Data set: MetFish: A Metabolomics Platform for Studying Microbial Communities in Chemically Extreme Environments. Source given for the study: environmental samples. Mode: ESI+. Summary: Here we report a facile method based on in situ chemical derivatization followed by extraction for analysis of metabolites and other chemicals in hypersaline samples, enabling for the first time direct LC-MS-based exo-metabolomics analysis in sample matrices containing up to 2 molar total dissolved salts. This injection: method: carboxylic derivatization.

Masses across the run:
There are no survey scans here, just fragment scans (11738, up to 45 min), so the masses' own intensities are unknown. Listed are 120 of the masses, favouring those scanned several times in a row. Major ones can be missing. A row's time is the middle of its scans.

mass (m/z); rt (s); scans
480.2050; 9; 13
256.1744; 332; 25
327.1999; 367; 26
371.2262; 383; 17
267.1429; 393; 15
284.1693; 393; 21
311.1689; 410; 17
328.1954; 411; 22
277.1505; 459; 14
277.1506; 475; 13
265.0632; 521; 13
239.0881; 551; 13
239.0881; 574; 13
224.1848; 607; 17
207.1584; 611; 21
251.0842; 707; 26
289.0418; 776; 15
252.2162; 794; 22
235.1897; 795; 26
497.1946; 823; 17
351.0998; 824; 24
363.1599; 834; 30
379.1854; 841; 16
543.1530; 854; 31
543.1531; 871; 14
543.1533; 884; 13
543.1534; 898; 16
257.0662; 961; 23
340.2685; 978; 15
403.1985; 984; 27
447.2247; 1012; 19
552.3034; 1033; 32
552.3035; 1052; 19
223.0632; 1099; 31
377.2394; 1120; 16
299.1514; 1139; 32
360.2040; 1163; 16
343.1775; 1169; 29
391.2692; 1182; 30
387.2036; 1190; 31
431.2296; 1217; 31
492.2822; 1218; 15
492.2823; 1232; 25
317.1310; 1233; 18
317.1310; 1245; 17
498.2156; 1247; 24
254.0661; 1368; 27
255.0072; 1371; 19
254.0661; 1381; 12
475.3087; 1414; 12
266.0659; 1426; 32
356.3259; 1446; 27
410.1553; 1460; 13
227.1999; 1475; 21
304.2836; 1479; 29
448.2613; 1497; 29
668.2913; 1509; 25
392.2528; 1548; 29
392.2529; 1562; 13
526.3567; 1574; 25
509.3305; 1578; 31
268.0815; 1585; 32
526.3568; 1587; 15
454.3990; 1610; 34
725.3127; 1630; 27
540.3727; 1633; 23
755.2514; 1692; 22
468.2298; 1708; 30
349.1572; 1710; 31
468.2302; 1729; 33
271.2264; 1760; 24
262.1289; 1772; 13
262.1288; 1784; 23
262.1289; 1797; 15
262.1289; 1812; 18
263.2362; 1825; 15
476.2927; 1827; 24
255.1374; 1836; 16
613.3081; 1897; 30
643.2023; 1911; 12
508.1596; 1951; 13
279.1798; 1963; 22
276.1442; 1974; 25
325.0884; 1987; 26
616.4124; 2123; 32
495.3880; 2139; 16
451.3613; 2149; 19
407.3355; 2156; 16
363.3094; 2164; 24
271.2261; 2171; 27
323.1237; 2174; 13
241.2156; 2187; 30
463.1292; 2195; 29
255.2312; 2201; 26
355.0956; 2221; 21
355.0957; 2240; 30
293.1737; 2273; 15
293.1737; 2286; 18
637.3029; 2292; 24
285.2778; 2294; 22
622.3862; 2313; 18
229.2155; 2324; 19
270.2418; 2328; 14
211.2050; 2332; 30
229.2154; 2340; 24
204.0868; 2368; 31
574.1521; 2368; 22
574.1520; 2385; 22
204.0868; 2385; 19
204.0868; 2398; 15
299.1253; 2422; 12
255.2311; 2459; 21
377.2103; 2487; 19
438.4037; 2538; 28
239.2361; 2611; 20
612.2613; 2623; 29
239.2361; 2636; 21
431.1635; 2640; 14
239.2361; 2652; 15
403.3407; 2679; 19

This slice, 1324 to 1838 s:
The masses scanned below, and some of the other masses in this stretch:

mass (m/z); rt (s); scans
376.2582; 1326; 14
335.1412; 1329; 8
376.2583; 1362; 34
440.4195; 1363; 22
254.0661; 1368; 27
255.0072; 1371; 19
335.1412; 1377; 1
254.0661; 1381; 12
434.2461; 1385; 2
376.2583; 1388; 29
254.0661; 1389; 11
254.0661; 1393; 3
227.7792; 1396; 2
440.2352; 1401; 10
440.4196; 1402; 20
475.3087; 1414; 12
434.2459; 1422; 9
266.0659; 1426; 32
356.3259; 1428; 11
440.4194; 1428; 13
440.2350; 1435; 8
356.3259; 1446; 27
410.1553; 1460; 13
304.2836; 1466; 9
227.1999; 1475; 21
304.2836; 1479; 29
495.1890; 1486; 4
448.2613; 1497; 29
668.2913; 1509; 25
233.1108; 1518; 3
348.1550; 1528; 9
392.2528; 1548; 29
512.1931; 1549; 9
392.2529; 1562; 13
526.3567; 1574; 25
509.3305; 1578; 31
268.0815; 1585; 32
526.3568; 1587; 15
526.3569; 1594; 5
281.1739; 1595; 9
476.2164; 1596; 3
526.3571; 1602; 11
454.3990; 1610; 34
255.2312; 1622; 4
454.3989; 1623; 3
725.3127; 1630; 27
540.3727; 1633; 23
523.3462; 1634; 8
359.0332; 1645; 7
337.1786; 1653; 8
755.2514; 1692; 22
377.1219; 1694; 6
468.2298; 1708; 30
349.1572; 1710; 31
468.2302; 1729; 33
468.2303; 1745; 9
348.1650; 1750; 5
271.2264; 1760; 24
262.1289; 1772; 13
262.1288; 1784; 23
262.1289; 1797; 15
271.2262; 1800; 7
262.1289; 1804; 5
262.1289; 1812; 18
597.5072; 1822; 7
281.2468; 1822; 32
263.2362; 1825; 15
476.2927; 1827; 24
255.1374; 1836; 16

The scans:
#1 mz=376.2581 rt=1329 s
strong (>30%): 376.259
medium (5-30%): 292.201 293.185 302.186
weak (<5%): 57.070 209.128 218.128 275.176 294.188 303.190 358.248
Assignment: Composition C21H34N3O3+; not identified further.

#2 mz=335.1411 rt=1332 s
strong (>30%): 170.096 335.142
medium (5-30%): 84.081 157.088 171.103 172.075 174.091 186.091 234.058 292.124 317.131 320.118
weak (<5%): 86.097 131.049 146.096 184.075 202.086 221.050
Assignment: Tentatively 1-[5-(dimethylamino)naphthalen-1-yl]sulfonylpiperidin-3-ol, CN(C)c1cccc2c(S(=O)(=O)N3CCCC(O)C3)cccc12 or a related isomer (C17H22N2O3S, [M+H]+).
Peak formulas, by exact mass:
- 335.142: C17H23N2O3S+ precursor
- 292.124: C15H20N2O2S+•
- 202.086: C12H12NO2+
- 186.091: C12H12NO+
- 174.091: C11H12NO+
- 172.075: C11H10NO+
- 170.096: C12H12N+
- 157.088: C11H11N+•
- 146.096: C10H12N+
- 84.081: C5H10N+
Candidates for C17H22N2O3S [M+H]+, with the chance of each:
- 1-[5-(dimethylamino)naphthalen-1-yl]sulfonylpiperidin-3-ol, CN(C)c1cccc2c(S(=O)(=O)N3CCCC(O)C3)cccc12, p=0.41
- 1-[5-(dimethylamino)naphthalen-1-yl]sulfonylpiperidin-4-ol, CN(C)c1cccc2c(S(=O)(=O)N3CCC(O)CC3)cccc12, p=0.17
- CN(C)c1cccc2c(S(=O)(=O)N3CCCC3CO)cccc12, p=0.04
- other, p=0.38

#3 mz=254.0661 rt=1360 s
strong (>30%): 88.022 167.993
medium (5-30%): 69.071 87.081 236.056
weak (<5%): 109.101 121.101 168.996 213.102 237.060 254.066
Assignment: Likely formula C12H15NOS2 ([M+H]+, ion C12H16NOS2+).
Peak formulas, by exact mass:
- 254.066: C12H16NOS2+ precursor
- 236.056: C12H14NS2+ loss of H2O
- 167.993: C7H6NS2+ loss of C5H10O
- 88.022: C3H6NS+
- 87.081: C5H11O+
- 69.071: C5H9+
Candidates for C12H15NOS2 [M+H]+, with the chance of each:
- 4-(1,3-benzothiazol-2-ylsulfanyl)-2-methylbutan-2-ol, CC(C)(O)CCSc1nc2ccccc2s1, p=0.04
- 5-(1,3-benzothiazol-2-ylsulfanyl)pentan-1-ol, OCCCCCSc1nc2ccccc2s1, p=0.04
- 3-(1,3-benzothiazol-2-ylsulfanyl)pentan-3-ol, CCC(O)(CC)Sc1nc2ccccc2s1, p=0.03
- other, p=0.89

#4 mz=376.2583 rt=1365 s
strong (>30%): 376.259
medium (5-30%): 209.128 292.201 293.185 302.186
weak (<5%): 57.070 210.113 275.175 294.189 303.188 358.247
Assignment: Composition C21H34N3O3+; not identified further.

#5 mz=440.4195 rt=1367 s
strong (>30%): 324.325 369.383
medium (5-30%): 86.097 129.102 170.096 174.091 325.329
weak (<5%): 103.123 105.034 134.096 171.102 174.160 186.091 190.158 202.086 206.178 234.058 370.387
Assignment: Fragments with one fitting formula: 129.102 C6H13N2O+, 86.097 C5H12N+.

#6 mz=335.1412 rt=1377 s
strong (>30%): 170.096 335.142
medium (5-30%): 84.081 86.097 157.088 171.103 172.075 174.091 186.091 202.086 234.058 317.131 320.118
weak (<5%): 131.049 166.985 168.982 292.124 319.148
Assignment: Tentatively 1-[5-(dimethylamino)naphthalen-1-yl]sulfonylpiperidin-3-ol, CN(C)c1cccc2c(S(=O)(=O)N3CCCC(O)C3)cccc12 or a related isomer (C17H22N2O3S, [M+H]+).
Peak formulas, by exact mass:
- 335.142: C17H23N2O3S+ precursor
- 202.086: C12H12NO2+
- 174.091: C11H12NO+
- 172.075: C11H10NO+
- 170.096: C12H12N+
- 157.088: C11H11N+•
- 131.049: C9H7O+
- 86.097: C5H12N+
- 84.081: C5H10N+
Candidates for C17H22N2O3S [M+H]+, with the chance of each:
- 1-[5-(dimethylamino)naphthalen-1-yl]sulfonylpiperidin-3-ol, CN(C)c1cccc2c(S(=O)(=O)N3CCCC(O)C3)cccc12, p=0.41
- 1-[5-(dimethylamino)naphthalen-1-yl]sulfonylpiperidin-4-ol, CN(C)c1cccc2c(S(=O)(=O)N3CCC(O)CC3)cccc12, p=0.17
- CN(C)c1cccc2c(S(=O)(=O)N3CCCC3CO)cccc12, p=0.04
- other, p=0.38

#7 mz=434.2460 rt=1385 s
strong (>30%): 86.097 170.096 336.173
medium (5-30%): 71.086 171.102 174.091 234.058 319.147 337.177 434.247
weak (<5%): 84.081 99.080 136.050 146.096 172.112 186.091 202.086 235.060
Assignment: Likely formula C23H35N3O3S ([M+H]+, ion C23H36N3O3S+).

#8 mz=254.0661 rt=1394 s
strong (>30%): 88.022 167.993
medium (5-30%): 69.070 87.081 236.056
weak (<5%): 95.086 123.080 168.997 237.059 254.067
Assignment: Likely formula C12H15NOS2 ([M+H]+, ion C12H16NOS2+).
Peak formulas, by exact mass:
- 254.067: C12H16NOS2+ precursor
- 236.056: C12H14NS2+ loss of H2O
- 167.993: C7H6NS2+ loss of C5H10O
- 88.022: C3H6NS+
- 87.081: C5H11O+
- 69.070: C5H9+
Candidates for C12H15NOS2 [M+H]+, with the chance of each:
- 4-(1,3-benzothiazol-2-ylsulfanyl)-2-methylbutan-2-ol, CC(C)(O)CCSc1nc2ccccc2s1, p=0.04
- 5-(1,3-benzothiazol-2-ylsulfanyl)pentan-1-ol, OCCCCCSc1nc2ccccc2s1, p=0.04
- 3-(1,3-benzothiazol-2-ylsulfanyl)pentan-3-ol, CCC(O)(CC)Sc1nc2ccccc2s1, p=0.03
- other, p=0.89

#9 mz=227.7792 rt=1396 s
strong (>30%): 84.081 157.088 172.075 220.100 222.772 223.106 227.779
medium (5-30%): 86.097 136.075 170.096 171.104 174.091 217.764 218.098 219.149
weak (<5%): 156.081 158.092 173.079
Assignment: No confident match or formula.

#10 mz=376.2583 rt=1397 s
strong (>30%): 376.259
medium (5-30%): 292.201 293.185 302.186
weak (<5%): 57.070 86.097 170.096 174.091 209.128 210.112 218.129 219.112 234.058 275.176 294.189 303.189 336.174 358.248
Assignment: Composition C21H34N3O3+; not identified further.

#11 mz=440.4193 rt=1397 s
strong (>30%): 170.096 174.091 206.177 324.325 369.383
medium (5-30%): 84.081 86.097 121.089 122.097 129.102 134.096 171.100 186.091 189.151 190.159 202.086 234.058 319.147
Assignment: Fragments with one fitting formula: 134.096 C9H12N+, 129.102 C6H13N2O+, 122.097 C8H12N+, 86.097 C5H12N+, 84.081 C5H10N+.

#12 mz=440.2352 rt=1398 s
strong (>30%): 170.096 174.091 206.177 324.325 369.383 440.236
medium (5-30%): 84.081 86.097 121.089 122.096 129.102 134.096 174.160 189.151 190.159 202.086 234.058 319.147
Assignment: Likely formula C25H33N3O2S ([M+H]+, ion C25H34N3O2S+).

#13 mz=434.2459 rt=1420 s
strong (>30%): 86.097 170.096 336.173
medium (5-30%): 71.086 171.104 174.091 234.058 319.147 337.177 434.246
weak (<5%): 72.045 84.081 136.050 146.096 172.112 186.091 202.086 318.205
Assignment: Likely formula C23H35N3O3S ([M+H]+, ion C23H36N3O3S+).

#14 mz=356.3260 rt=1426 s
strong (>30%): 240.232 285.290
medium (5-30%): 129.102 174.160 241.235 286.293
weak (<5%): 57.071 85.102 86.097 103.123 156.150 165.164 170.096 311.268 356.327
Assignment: Ion formula probably C20H42N3O2+.
Peak formulas, by exact mass:
- 356.327: C20H42N3O2+ precursor
- 240.232: C15H30NO+
- 174.160: C8H20N3O+
- 129.102: C6H13N2O+
- 86.097: C5H12N+

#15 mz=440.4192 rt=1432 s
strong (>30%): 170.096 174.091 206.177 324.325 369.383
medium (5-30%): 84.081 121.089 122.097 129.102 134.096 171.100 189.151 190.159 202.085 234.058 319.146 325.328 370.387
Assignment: Fragments with one fitting formula: 134.096 C9H12N+, 129.102 C6H13N2O+, 122.097 C8H12N+, 84.081 C5H10N+.

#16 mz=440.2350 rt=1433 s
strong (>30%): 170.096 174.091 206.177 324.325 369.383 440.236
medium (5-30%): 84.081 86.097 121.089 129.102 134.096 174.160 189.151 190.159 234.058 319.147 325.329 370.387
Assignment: Likely formula C25H33N3O2S ([M+H]+, ion C25H34N3O2S+).

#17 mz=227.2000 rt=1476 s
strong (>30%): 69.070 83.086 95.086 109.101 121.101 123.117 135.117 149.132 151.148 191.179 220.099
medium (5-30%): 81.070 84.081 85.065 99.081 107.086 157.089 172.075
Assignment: The ion is best explained as C14H27O2+.
Peak formulas, by exact mass:
- 191.179: C14H23+ loss of 2 H2O
- 151.148: C11H19+ loss of C3H8O2
- 149.132: C11H17+
- 123.117: C9H15+
- 121.101: C9H13+
- 109.101: C8H13+
- 107.086: C8H11+
- 99.081: C6H11O+
- 95.086: C7H11+
- 85.065: C5H9O+
- 83.086: C6H11+
- 81.070: C6H9+
- 69.070: C5H9+

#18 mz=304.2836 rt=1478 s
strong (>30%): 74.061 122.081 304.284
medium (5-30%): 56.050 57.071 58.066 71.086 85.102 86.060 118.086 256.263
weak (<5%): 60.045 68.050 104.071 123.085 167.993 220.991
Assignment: Composition C17H38NO3+; not identified further.
Peak formulas, by exact mass:
- 304.284: C17H38NO3+ precursor
- 122.081: C4H12NO3+
- 118.086: C5H12NO2+
- 86.060: C4H8NO+
- 85.102: C6H13+
- 74.061: C3H8NO+
- 71.086: C5H11+
- 58.066: C3H8N+
- 57.071: C4H9+
- 56.050: C3H6N+

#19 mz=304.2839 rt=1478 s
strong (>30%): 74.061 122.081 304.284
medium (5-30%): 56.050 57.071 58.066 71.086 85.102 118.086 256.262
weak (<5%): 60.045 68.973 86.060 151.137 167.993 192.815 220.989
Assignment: Composition C17H38NO3+; not identified further.
Peak formulas, by exact mass:
- 304.284: C17H38NO3+ precursor
- 122.081: C4H12NO3+
- 118.086: C5H12NO2+
- 85.102: C6H13+
- 74.061: C3H8NO+
- 71.086: C5H11+
- 58.066: C3H8N+
- 57.071: C4H9+
- 56.050: C3H6N+

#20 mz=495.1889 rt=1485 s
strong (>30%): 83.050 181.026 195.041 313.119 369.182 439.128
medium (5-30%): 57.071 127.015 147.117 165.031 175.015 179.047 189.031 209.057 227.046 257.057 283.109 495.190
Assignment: Fragments with one fitting formula: 83.050 C5H7O+, 57.071 C4H9+.

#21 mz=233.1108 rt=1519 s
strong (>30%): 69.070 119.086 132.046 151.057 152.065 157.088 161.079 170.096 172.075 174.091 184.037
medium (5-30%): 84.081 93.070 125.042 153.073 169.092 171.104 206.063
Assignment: Fragments with one fitting formula: 119.086 C9H11+, 93.070 C7H9+, 69.070 C5H9+.

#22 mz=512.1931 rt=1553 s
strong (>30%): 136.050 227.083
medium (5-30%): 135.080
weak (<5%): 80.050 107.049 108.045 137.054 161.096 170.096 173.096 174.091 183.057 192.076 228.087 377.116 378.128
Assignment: Fragments with one fitting formula: 136.050 C6H6N3O+, 135.080 C9H11O+.

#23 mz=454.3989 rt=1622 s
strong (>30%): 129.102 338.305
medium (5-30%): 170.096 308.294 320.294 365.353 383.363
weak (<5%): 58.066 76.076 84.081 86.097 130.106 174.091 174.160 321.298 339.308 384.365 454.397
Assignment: Fragments with one fitting formula: 170.096 C12H12N+, 129.102 C6H13N2O+.

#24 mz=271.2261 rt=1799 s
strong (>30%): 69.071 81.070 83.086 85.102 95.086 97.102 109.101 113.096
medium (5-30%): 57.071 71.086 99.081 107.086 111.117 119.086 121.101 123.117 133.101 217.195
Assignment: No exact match. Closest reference: FA 18:1;O2 ([M+H-H2O]+ 297.2424), shifted by -26.0157 (-C2H2). That gives C16H31O3+. Treat the relationship as a lead only.
Peak formulas, by exact mass:
- 217.195: C16H25+ loss of 3 H2O
- 133.101: C10H13+
- 123.117: C9H15+
- 121.101: C9H13+
- 119.086: C9H11+
- 113.096: C7H13O+
- 111.117: C8H15+
- 109.101: C8H13+
- 107.086: C8H11+
- 99.081: C6H11O+
- 97.102: C7H13+
- 95.086: C7H11+
- 85.102: C6H13+
- 83.086: C6H11+
- 81.070: C6H9+
- 71.086: C5H11+
- 69.071: C5H9+
- 57.071: C4H9+

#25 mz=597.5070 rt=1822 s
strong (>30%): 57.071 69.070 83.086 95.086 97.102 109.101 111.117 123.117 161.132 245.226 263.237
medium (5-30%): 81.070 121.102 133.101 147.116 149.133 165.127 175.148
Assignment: Composition C36H69O6+; not identified further.
Peak formulas, by exact mass:
- 263.237: C18H31O+
- 175.148: C13H19+
- 165.127: C11H17O+
- 161.132: C12H17+
- 149.133: C11H17+
- 133.101: C10H13+
- 123.117: C9H15+
- 121.102: C9H13+
- 111.117: C8H15+
- 109.101: C8H13+
- 97.102: C7H13+
- 95.086: C7H11+
- 83.086: C6H11+
- 81.070: C6H9+
- 69.070: C5H9+
- 57.071: C4H9+

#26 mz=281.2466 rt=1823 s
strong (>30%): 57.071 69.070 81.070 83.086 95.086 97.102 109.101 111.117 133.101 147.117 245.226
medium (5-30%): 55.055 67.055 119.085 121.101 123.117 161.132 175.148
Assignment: Composition C18H33O2+; not identified further.
Peak formulas, by exact mass:
- 245.226: C18H29+ loss of 2 H2O
- 147.117: C11H15+
- 133.101: C10H13+
- 123.117: C9H15+
- 121.101: C9H13+
- 119.085: C9H11+
- 111.117: C8H15+
- 109.101: C8H13+
- 97.102: C7H13+
- 95.086: C7H11+
- 83.086: C6H11+
- 81.070: C6H9+
- 69.070: C5H9+
- 67.055: C5H7+
- 57.071: C4H9+
- 55.055: C4H7+

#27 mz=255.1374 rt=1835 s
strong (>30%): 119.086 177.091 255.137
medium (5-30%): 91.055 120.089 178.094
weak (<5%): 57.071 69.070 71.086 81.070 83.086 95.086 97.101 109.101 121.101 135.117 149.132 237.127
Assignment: Likely formula C17H18O2 ([M+H]+, ion C17H19O2+).
Peak formulas, by exact mass:
- 255.137: C17H19O2+ precursor
- 177.091: C11H13O2+ loss of C6H6
- 119.086: C9H11+
- 91.055: C7H7+

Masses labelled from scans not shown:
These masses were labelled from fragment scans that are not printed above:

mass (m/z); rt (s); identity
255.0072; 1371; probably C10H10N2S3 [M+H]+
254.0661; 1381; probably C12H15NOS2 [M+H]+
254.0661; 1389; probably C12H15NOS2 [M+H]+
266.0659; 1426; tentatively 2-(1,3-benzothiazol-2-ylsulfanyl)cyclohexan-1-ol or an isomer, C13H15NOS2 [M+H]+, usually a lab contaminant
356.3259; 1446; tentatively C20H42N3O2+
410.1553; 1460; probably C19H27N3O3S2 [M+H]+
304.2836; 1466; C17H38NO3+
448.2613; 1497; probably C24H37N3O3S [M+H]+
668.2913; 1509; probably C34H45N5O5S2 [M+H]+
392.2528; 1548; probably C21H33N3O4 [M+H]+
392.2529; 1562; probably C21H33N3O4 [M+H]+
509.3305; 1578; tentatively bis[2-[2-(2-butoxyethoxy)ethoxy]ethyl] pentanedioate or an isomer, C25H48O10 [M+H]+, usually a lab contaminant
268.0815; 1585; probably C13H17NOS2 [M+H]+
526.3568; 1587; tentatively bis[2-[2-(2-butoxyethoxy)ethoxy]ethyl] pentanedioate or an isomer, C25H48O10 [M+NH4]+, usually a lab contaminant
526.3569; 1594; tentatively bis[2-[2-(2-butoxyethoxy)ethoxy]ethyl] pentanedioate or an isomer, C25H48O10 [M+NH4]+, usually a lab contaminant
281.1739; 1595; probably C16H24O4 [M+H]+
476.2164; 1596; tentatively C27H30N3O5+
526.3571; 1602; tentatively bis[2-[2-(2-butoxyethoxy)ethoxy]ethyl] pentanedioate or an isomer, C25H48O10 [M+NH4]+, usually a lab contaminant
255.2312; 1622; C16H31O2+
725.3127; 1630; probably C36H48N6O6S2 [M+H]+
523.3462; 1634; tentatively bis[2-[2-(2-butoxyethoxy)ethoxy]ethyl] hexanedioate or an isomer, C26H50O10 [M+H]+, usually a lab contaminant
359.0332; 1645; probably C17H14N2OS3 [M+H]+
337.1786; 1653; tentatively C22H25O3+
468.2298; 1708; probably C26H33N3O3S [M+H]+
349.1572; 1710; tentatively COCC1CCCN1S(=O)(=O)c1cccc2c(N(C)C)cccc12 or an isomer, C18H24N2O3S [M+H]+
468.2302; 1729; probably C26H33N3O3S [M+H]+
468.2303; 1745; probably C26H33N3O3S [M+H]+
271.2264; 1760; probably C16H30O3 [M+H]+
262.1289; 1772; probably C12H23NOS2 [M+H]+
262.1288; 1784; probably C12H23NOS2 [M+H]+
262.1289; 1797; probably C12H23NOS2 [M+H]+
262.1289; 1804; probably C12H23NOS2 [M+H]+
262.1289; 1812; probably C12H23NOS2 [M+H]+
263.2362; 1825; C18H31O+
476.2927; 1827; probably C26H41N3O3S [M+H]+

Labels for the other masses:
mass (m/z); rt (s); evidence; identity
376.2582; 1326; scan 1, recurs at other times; probably C21H34N3O3+ (perhaps background, or a peak's tail)
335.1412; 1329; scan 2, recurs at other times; tentatively 1-[5-(dimethylamino)naphthalen-1-yl]sulfonylpiperidin-3-ol or an isomer, C17H22N2O3S [M+H]+ (perhaps background, or a peak's tail)
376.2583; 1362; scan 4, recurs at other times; probably C21H34N3O3+ (perhaps background, or a peak's tail)
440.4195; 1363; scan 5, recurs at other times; unlabelled (perhaps background, or a peak's tail)
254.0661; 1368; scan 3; probably C12H15NOS2 [M+H]+
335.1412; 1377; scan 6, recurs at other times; tentatively 1-[5-(dimethylamino)naphthalen-1-yl]sulfonylpiperidin-3-ol or an isomer, C17H22N2O3S [M+H]+ (perhaps background, or a peak's tail)
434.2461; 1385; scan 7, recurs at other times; probably C23H35N3O3S [M+H]+ (perhaps background, or a peak's tail)
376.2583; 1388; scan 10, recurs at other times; probably C21H34N3O3+ (perhaps background, or a peak's tail)
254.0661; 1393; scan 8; probably C12H15NOS2 [M+H]+
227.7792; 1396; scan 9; unlabelled
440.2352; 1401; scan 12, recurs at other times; probably C25H33N3O2S [M+H]+ (perhaps background, or a peak's tail)
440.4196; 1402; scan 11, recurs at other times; unlabelled (perhaps background, or a peak's tail)
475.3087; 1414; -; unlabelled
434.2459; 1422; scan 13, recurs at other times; probably C23H35N3O3S [M+H]+ (perhaps background, or a peak's tail)
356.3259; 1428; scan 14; tentatively C20H42N3O2+
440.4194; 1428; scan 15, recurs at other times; unlabelled (perhaps background, or a peak's tail)
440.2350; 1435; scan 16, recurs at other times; probably C25H33N3O2S [M+H]+ (perhaps background, or a peak's tail)
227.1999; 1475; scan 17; C14H27O2+
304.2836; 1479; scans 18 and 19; C17H38NO3+
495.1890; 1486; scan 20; unlabelled
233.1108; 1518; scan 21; unlabelled
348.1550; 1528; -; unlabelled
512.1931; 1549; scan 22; unlabelled
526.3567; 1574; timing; probably [M+NH4]+ of the molecule that gives 509.3305 (C25H48O10), usually a lab contaminant
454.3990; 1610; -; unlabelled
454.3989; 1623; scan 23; unlabelled
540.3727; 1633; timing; probably [M+NH4]+ of the molecule that gives 523.3462 (C26H50O10), usually a lab contaminant
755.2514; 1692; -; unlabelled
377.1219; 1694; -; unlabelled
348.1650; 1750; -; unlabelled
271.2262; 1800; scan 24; C16H31O3+
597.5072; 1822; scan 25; C36H69O6+
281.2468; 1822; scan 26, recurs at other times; C18H33O2+ (perhaps background, or a peak's tail)
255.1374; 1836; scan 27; probably C17H18O2 [M+H]+

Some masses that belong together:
- At 1578 s, 2 masses probably come from one molecule, tentatively bis[2-[2-(2-butoxyethoxy)ethoxy]ethyl] pentanedioate or an isomer (C25H48O10), usually a lab contaminant: 509.3305 [M+H]+ and 526.3567 [M+NH4]+.
- At 1634 s, 2 masses probably come from one molecule, tentatively bis[2-[2-(2-butoxyethoxy)ethoxy]ethyl] hexanedioate or an isomer (C26H50O10), usually a lab contaminant: 523.3462 [M+H]+ and 540.3727 [M+NH4]+.